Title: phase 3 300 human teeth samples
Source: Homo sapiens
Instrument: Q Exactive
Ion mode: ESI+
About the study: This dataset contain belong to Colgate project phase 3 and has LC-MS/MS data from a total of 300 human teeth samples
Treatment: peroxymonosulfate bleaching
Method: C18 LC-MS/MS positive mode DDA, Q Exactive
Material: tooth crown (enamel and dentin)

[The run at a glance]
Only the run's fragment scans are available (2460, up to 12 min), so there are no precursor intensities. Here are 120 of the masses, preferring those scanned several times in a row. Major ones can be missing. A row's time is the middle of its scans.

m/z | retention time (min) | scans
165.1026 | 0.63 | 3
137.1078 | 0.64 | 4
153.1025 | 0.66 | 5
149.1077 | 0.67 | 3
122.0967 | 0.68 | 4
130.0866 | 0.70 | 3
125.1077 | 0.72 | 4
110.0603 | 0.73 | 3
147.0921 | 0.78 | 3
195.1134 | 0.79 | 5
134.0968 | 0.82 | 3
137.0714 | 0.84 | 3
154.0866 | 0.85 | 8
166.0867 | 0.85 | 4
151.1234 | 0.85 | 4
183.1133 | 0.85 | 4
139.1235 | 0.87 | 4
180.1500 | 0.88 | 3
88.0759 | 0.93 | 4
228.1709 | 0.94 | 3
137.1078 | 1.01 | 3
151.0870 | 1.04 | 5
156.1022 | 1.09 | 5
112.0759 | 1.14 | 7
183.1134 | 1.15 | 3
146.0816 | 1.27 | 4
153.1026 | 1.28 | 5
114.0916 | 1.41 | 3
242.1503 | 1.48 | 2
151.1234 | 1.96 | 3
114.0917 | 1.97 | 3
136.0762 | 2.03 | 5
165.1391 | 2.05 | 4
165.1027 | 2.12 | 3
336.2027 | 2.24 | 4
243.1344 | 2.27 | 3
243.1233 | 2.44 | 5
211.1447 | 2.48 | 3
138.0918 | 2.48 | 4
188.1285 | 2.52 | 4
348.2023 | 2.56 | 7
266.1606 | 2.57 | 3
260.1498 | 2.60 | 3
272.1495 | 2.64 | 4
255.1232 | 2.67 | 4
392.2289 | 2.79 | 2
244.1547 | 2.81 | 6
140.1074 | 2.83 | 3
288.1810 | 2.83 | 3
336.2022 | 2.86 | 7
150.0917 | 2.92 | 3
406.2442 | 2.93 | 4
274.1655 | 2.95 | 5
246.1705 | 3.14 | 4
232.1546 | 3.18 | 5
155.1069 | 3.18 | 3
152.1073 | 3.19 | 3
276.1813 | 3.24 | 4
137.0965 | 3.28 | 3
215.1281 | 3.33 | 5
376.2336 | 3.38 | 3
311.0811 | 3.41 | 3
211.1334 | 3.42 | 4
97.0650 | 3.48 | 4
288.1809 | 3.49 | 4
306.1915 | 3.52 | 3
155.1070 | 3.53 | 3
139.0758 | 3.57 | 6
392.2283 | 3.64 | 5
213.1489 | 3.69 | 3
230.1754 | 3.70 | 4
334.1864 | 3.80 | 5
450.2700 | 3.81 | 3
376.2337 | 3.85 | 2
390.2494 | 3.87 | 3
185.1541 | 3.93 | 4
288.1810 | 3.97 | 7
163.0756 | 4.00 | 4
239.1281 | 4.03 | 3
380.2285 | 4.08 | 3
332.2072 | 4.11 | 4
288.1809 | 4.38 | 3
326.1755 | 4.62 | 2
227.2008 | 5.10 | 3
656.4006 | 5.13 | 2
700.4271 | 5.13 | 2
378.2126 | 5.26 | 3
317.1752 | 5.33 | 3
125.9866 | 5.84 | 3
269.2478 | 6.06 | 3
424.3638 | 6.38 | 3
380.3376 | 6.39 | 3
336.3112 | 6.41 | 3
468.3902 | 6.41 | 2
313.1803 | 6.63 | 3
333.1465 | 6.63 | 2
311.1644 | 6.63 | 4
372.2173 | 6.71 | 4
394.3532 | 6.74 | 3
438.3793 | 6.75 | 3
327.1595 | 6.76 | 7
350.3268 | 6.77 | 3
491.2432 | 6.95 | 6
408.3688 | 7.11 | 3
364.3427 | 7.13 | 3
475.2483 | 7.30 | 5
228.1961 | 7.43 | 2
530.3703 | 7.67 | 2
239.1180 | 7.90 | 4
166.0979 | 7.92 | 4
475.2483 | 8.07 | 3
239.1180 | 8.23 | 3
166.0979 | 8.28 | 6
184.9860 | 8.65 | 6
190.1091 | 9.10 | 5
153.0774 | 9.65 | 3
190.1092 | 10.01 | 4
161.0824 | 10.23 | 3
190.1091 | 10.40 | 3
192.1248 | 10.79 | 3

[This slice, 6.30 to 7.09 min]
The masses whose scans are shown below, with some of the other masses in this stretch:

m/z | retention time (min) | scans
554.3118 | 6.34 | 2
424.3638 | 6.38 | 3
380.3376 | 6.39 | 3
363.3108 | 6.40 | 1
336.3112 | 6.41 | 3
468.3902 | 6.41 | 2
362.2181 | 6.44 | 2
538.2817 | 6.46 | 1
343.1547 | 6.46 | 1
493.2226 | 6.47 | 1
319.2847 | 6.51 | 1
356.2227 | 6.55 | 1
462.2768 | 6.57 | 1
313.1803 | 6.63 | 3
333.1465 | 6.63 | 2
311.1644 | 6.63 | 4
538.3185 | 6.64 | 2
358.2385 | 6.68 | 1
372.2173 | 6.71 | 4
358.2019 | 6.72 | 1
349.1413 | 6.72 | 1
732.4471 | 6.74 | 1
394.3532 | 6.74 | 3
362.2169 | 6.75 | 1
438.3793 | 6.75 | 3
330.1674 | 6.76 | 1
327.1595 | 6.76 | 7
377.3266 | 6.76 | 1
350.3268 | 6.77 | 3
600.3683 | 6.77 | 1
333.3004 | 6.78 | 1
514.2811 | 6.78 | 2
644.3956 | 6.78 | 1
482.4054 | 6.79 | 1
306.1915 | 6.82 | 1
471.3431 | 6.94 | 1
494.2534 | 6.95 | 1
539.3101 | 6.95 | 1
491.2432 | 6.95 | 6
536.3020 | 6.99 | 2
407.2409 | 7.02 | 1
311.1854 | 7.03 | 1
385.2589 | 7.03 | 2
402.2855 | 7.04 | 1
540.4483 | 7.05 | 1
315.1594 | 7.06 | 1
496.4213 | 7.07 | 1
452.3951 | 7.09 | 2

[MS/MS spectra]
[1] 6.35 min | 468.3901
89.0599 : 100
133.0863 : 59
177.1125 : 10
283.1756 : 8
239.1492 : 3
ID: C24H54NO7+; most likely C24H50O7 as [M+NH4]+. No structure assigned. Likely class: Organooxygen compounds.
Fragment ions: 283.1756: C12H27O7+
Ranked candidates for C24H50O7 [M+NH4]+: Hexaethylene glycol monododecyl ether, CCCCCCCCCCCCOCCOCCOCCOCCOCCOCCO: 0.15 | CCCCCCCCCCC(C)OCCOCCOCCOCCOCCOCCO (in silico): 0.05 | CCCCCCCC(CCCC)OCCOCCOCCOCCOCCOCCO: 0.04 | none of these: 0.76

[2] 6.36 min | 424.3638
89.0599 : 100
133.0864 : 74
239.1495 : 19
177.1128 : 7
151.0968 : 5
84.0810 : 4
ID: [M+NH4]+ of C22H46O6; probably Laureth-5, CCCCCCCCCCCCOCCOCCOCCOCCOCCO or a near isomer. Likely class: Organooxygen compounds.
Fragment ions: 239.1495: C10H23O6+ | 151.0968: C6H15O4+
Ranked candidates for C22H46O6 [M+NH4]+: Laureth-5, CCCCCCCCCCCCOCCOCCOCCOCCOCCO: 0.49 | CCCCCCCCCCC(C)OCCOCCOCCOCCOCCO: 0.17 | CCCCCCCCCC(CC)OCCOCCOCCOCCOCCO: 0.09 | CCCCCCCC(CCCC)OCCOCCOCCOCCOCCO: 0.04 | none of these: 0.21

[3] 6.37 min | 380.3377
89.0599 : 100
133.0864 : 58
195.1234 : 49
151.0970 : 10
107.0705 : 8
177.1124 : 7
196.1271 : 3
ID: Tentatively 3,6,9,12-Tetraoxatetracosan-1-ol, CCCCCCCCCCCCOCCOCCOCCOCCO or a related isomer (C20H42O5, [M+NH4]+). Likely class: Organooxygen compounds.
Fragment ions: 195.1234: C8H19O5+ | 151.0970: C6H15O4+ | 107.0705: C4H11O3+

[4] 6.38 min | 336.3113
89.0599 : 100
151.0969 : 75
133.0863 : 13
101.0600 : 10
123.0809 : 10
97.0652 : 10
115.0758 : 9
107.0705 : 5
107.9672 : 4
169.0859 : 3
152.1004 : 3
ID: [M+NH4]+ of C18H38O4; probably Triethylene Glycol Monododecyl Ether, CCCCCCCCCCCCOCCOCCOCCO or a near isomer. Likely class: Organooxygen compounds.
Fragment ions: 151.0969: C6H15O4+ | 115.0758: C6H11O2+ | 107.0705: C4H11O3+ | 101.0600: C5H9O2+ | 97.0652: C6H9O+

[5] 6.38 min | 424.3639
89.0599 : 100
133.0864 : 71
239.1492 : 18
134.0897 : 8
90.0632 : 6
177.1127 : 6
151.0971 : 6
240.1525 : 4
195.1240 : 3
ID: [M+NH4]+ of C22H46O6; probably Laureth-5, CCCCCCCCCCCCOCCOCCOCCOCCOCCO or a near isomer. Likely class: Organooxygen compounds.
Fragment ions: 239.1492: C10H23O6+ | 151.0971: C6H15O4+
Ranked candidates for C22H46O6 [M+NH4]+: Laureth-5, CCCCCCCCCCCCOCCOCCOCCOCCOCCO: 0.49 | CCCCCCCCCCC(C)OCCOCCOCCOCCOCCO: 0.17 | CCCCCCCCCC(CC)OCCOCCOCCOCCOCCO: 0.09 | CCCCCCCC(CCCC)OCCOCCOCCOCCOCCO: 0.04 | none of these: 0.21

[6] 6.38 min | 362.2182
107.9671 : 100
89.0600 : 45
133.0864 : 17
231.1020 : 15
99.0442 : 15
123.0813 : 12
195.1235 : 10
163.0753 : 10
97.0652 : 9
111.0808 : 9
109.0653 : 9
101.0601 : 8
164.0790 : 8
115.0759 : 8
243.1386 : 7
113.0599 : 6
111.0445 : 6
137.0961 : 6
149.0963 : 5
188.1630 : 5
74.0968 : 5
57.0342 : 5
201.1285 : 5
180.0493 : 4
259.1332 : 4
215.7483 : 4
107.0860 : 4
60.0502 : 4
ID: Tentative composition C17H32NO7+.
Fragment ions: 259.1332: C16H19O3+ | 243.1386: C16H19O2+ | 231.1020: C14H15O3+ | 201.1285: C14H17O+ | 195.1235: C8H19O5+ | 163.0753: C10H11O2+ | 149.0963: C10H13O+ | 137.0961: C9H13O+ | 133.0864: C6H13O3+ | 115.0759: C6H11O2+ | 113.0599: C6H9O2+ | 111.0808: C7H11O+ | 111.0445: C6H7O2+ | 109.0653: C7H9O+ | 107.0860: C8H11+ | 101.0601: C5H9O2+ | 99.0442: C5H7O2+ | 97.0652: C6H9O+ | 89.0600: C4H9O2+ | 57.0342: C3H5O+

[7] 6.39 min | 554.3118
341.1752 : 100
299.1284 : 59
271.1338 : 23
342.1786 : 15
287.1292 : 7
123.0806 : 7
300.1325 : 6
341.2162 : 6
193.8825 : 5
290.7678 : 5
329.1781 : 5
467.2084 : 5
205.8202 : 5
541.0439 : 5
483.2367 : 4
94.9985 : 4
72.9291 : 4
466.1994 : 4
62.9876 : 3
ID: Tentative composition C32H44NO7+.
Fragment ions: 467.2084: C27H31O7+ (C5H13N lost) | 341.1752: C21H25O4+ | 299.1284: C18H19O4+ | 287.1292: C17H19O4+ | 271.1338: C17H19O3+

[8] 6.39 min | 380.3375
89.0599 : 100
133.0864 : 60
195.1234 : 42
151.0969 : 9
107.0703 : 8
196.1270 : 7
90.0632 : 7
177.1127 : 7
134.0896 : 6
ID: Tentatively 3,6,9,12-Tetraoxatetracosan-1-ol, CCCCCCCCCCCCOCCOCCOCCOCCO or a related isomer (C20H42O5, [M+NH4]+). Likely class: Organooxygen compounds.
Fragment ions: 195.1234: C8H19O5+ | 151.0969: C6H15O4+ | 107.0703: C4H11O3+

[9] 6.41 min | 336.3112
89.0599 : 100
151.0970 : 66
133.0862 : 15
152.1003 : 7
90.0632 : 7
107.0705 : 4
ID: [M+NH4]+ of C18H38O4; probably Triethylene Glycol Monododecyl Ether, CCCCCCCCCCCCOCCOCCOCCO or a near isomer. Likely class: Organooxygen compounds.
Fragment ions: 151.0970: C6H15O4+ | 107.0705: C4H11O3+

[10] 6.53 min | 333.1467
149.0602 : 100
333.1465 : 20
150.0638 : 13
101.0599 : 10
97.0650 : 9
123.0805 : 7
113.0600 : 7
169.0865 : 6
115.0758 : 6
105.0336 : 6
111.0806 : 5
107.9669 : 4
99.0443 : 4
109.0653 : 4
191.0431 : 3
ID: C20H22NaO3+; most likely C20H22O3 as [M+Na]+. No structure assigned. Another ion of the same compound would help confirm this.
Fragment ions: 333.1465: C20H22NaO3+ (precursor) | 169.0865: C9H13O3+ | 149.0602: C9H9O2+ | 115.0758: C6H11O2+ | 113.0600: C6H9O2+ | 111.0806: C7H11O+ | 105.0336: C7H5O+ | 101.0599: C5H9O2+ | 97.0650: C6H9O+

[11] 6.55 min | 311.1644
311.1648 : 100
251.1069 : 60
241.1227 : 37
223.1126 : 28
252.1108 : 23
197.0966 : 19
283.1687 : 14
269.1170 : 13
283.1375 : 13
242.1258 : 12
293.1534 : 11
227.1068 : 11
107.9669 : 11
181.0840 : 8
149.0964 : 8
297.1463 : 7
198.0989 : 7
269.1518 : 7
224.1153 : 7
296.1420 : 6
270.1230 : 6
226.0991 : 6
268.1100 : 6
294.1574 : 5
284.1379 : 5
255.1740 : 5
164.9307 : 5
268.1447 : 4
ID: Appears at about the same time as scan 10, and together they fit one molecule, C20H22O3, as [M+Na]+ there and [M+H]+ here. So this ion is probably C20H23O3+.
Fragment ions: 311.1648: C20H23O3+ (precursor) | 296.1420: C19H20O3+• | 293.1534: C20H21O2+ (H2O lost) | 269.1170: C17H17O3+ (C3H6 lost) | 255.1740: C18H23O+ (C2O2 lost) | 251.1069: C17H15O2+ (C3H8O lost) | 241.1227: C16H17O2+ (C4H6O lost) | 227.1068: C15H15O2+ (C5H8O lost) | 226.0991: C15H14O2+• | 223.1126: C16H15O+ (C4H8O2 lost) | 197.0966: C14H13O+ | 149.0964: C10H13O+

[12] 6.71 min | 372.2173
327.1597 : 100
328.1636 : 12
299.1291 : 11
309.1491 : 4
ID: Tentative composition C22H30NO4+.
Fragment ions: 327.1597: C20H23O4+ (C2H7N lost) | 309.1491: C20H21O3+ | 299.1291: C18H19O4+ (C4H11N lost)

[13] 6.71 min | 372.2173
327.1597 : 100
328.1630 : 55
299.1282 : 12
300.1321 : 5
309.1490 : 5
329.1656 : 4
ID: Tentative composition C22H30NO4+.
Fragment ions: 327.1597: C20H23O4+ (C2H7N lost) | 309.1490: C20H21O3+ | 299.1282: C18H19O4+ (C4H11N lost)

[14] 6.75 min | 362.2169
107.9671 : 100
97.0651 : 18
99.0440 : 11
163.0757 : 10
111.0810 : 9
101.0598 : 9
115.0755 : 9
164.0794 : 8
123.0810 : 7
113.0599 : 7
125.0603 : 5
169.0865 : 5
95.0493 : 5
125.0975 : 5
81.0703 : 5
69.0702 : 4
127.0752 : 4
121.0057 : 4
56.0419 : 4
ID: Tentative composition C17H32NO7+. Some main peaks are unassigned, so the spectrum may be mixed.

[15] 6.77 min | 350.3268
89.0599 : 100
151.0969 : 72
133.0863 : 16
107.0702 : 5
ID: Tentatively 2-[2-(2-tridecoxyethoxy)ethoxy]ethanol, CCCCCCCCCCCCCOCCOCCOCCO or a related isomer (C19H40O4, [M+NH4]+). Likely class: Organooxygen compounds.
Fragment ions: 151.0969: C6H15O4+ | 107.0702: C4H11O3+

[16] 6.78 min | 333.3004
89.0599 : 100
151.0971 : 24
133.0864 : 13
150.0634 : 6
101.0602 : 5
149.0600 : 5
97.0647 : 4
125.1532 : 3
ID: Elutes with scan 15, and together they fit one molecule, C19H40O4, as [M+NH4]+ there and [M+H]+ here. Tentatively 2-[2-(2-tridecoxyethoxy)ethoxy]ethanol, CCCCCCCCCCCCCOCCOCCOCCO or a related isomer (C19H40O4, [M+H]+). Likely class: Organooxygen compounds.
Fragment ions: 151.0971: C6H15O4+ | 101.0602: C5H9O2+ | 97.0647: C6H9O+

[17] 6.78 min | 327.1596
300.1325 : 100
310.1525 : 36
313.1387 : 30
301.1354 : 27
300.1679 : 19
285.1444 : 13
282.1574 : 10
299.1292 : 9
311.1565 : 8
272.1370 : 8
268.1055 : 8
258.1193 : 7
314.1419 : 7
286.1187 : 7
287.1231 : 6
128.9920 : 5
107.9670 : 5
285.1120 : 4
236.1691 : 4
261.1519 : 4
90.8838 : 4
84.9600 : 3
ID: Reads as metal adduct ion.

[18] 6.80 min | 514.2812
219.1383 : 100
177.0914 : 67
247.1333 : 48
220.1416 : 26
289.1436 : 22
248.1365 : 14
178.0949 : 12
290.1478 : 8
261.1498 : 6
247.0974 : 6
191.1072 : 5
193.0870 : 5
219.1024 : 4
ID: [M+NH4]+ of C29H36O7; probably C=C(C)C(=O)OCCOCCOc1ccc(C(C)(C)c2ccc(OCCOC(=O)C(=C)C)cc2)cc1 or a near isomer. A better scan would help confirm this.
Fragment ions: 289.1436: C17H21O4+ | 261.1498: C16H21O3+ | 247.1333: C15H19O3+ | 247.0974: C14H15O4+ | 219.1383: C14H19O2+ | 219.1024: C13H15O3+ | 193.0870: C11H13O3+ | 191.1072: C12H15O2+ | 177.0914: C11H13O2+
Ranked candidates for C29H36O7 [M+NH4]+: C=C(C)C(=O)OCCOCCOc1ccc(C(C)(C)c2ccc(OCCOC(=O)C(=C)C)cc2)cc1: 0.36 | none of these: 0.64

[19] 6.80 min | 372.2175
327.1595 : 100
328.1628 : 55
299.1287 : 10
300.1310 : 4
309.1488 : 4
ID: Tentative composition C22H30NO4+.
Fragment ions: 327.1595: C20H23O4+ (C2H7N lost) | 299.1287: C18H19O4+ (C4H11N lost)

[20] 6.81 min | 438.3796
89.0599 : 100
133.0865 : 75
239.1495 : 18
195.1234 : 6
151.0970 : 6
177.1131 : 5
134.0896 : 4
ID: C23H52NO6+; most likely C23H48O6 as [M+NH4]+. No structure assigned. Likely class: Organooxygen compounds.
Fragment ions: 239.1495: C10H23O6+ | 195.1234: C8H19O5+ | 151.0970: C6H15O4+
Ranked candidates for C23H48O6 [M+NH4]+: 2-[2-[2-[2-(2-tridecoxyethoxy)ethoxy]ethoxy]ethoxy]ethanol, CCCCCCCCCCCCCOCCOCCOCCOCCOCCO: 0.13 | CCCCCCCCCCCC(C)OCCOCCOCCOCCOCCO (in silico): 0.08 | CCCCCCCC(CCCCC)OCCOCCOCCOCCOCCO: 0.03 | none of these: 0.76

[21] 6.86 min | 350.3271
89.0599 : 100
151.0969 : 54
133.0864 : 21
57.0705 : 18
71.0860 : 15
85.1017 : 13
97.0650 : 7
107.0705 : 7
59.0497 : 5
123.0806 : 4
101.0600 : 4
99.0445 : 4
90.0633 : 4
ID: Tentatively 2-[2-(2-tridecoxyethoxy)ethoxy]ethanol, CCCCCCCCCCCCCOCCOCCOCCO or a related isomer (C19H40O4, [M+NH4]+). Likely class: Organooxygen compounds.
Fragment ions: 151.0969: C6H15O4+ | 107.0705: C4H11O3+ | 97.0650: C6H9O+ | 85.1017: C6H13+ | 71.0860: C5H11+ | 59.0497: C3H7O+ | 57.0705: C4H9+

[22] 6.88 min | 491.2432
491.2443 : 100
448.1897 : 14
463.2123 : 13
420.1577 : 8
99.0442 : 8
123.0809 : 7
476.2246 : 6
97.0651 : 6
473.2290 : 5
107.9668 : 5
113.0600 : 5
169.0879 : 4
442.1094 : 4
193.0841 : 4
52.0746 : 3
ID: Precursor loses C2H4 to 463.2123. By mass alone: 113.0600 C6H9O2+, 99.0442 C5H7O2+, 97.0651 C6H9O+.

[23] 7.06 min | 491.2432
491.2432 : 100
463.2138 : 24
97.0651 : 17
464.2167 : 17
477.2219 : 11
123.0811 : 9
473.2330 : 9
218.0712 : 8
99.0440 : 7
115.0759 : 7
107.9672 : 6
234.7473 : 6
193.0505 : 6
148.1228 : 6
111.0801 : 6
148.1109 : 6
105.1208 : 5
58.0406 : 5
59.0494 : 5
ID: Precursor loses H2O to 473.2330. By mass alone: 115.0759 C6H11O2+, 99.0440 C5H7O2+, 97.0651 C6H9O+, 59.0494 C3H7O+.

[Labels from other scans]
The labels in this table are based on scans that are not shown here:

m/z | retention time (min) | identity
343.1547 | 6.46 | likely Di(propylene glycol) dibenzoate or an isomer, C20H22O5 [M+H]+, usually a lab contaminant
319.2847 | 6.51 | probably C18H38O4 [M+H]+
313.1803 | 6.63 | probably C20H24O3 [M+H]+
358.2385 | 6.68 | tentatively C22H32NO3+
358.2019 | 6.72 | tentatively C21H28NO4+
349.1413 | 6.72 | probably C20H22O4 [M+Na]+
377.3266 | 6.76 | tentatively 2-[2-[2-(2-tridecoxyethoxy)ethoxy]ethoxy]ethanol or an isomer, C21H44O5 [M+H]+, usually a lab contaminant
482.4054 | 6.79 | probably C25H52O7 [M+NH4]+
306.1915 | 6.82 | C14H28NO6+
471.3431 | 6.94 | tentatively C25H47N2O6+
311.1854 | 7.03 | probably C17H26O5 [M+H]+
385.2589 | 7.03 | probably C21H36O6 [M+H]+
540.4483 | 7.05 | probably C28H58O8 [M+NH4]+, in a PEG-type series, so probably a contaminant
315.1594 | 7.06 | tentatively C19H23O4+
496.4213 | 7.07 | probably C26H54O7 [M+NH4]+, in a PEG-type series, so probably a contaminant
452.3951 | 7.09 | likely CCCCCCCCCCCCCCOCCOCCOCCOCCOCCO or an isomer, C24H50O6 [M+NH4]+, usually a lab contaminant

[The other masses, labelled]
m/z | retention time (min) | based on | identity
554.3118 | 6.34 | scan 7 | tentatively C32H44NO7+
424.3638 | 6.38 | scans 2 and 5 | likely Laureth-5 or an isomer, C22H46O6 [M+NH4]+, usually a lab contaminant
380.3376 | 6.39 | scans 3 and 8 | tentatively 3,6,9,12-Tetraoxatetracosan-1-ol or an isomer, C20H42O5 [M+NH4]+, usually a lab contaminant
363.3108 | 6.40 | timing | probably [M+H]+ of the molecule that gives 380.3376 (tentatively 3,6,9,12-Tetraoxatetracosan-1-ol or an isomer), usually a lab contaminant
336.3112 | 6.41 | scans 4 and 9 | likely Triethylene Glycol Monododecyl Ether or an isomer, C18H38O4 [M+NH4]+, usually a lab contaminant
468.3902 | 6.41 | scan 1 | probably C24H50O7 [M+NH4]+
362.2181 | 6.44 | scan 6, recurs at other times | tentatively C17H32NO7+ (perhaps background, or a peak's tail)
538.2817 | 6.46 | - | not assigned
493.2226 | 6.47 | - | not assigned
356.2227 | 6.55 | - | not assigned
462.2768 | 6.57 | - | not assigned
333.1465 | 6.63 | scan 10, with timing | probably [M+Na]+ of the molecule that gives 311.1644 (C20H22O3)
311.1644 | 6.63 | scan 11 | probably C20H22O3 [M+H]+
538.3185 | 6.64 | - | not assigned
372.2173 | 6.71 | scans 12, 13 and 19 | tentatively C22H30NO4+
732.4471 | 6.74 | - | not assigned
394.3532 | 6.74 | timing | probably [M+NH4]+ of the molecule that gives 377.3266 (C21H44O5), usually a lab contaminant
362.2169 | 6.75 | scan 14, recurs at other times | tentatively C17H32NO7+ (the spectrum may be mixed) (perhaps background, or a peak's tail)
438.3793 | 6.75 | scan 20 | probably C23H48O6 [M+NH4]+
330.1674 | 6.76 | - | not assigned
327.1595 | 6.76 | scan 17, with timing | probably [M+H]+ of the molecule that gives 349.1413 (C20H22O4)
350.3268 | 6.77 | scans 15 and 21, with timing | probably [M+NH4]+ of the molecule that gives 333.3004 (tentatively 2-[2-(2-tridecoxyethoxy)ethoxy]ethanol or an isomer), usually a lab contaminant
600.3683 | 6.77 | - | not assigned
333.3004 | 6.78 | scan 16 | tentatively 2-[2-(2-tridecoxyethoxy)ethoxy]ethanol or an isomer, C19H40O4 [M+H]+, usually a lab contaminant
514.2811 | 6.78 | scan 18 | likely C=C(C)C(=O)OCCOCCOc1ccc(C(C)(C)c2ccc(OCCOC(=O)C(=C)C)cc2)cc1 or an isomer, C29H36O7 [M+NH4]+, usually a lab contaminant
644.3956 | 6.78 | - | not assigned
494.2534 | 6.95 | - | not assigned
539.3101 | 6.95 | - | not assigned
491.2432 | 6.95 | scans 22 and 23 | not assigned
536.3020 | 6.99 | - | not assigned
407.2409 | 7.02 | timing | probably [M+Na]+ of the molecule that gives 385.2589 (C21H36O6)
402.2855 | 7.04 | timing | probably [M+NH4]+ of the molecule that gives 385.2589 (C21H36O6)

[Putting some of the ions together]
- At 6.39 min, 2 masses probably come from one molecule, tentatively 3,6,9,12-Tetraoxatetracosan-1-ol or an isomer (C20H42O5), usually a lab contaminant: 380.3376 [M+NH4]+ and 363.3108 [M+H]+.
- At 6.63 min, 2 masses probably come from one molecule, C20H22O3: 311.1644 [M+H]+ and 333.1465 [M+Na]+.
- At 6.72 min, 2 masses probably come from one molecule, C20H22O4: 349.1413 [M+Na]+ and 327.1595 [M+H]+.
- At 6.76 min, 2 masses probably come from one molecule, tentatively 2-[2-[2-(2-tridecoxyethoxy)ethoxy]ethoxy]ethanol or an isomer (C21H44O5), usually a lab contaminant: 377.3266 [M+H]+ and 394.3532 [M+NH4]+.
- At 6.78 min, 2 masses probably come from one molecule, tentatively 2-[2-(2-tridecoxyethoxy)ethoxy]ethanol or an isomer (C19H40O4), usually a lab contaminant: 333.3004 [M+H]+ and 350.3268 [M+NH4]+.
- At 7.03 min, 3 masses probably come from one molecule, C21H36O6: 385.2589 [M+H]+, 407.2409 [M+Na]+ and 402.2855 [M+NH4]+.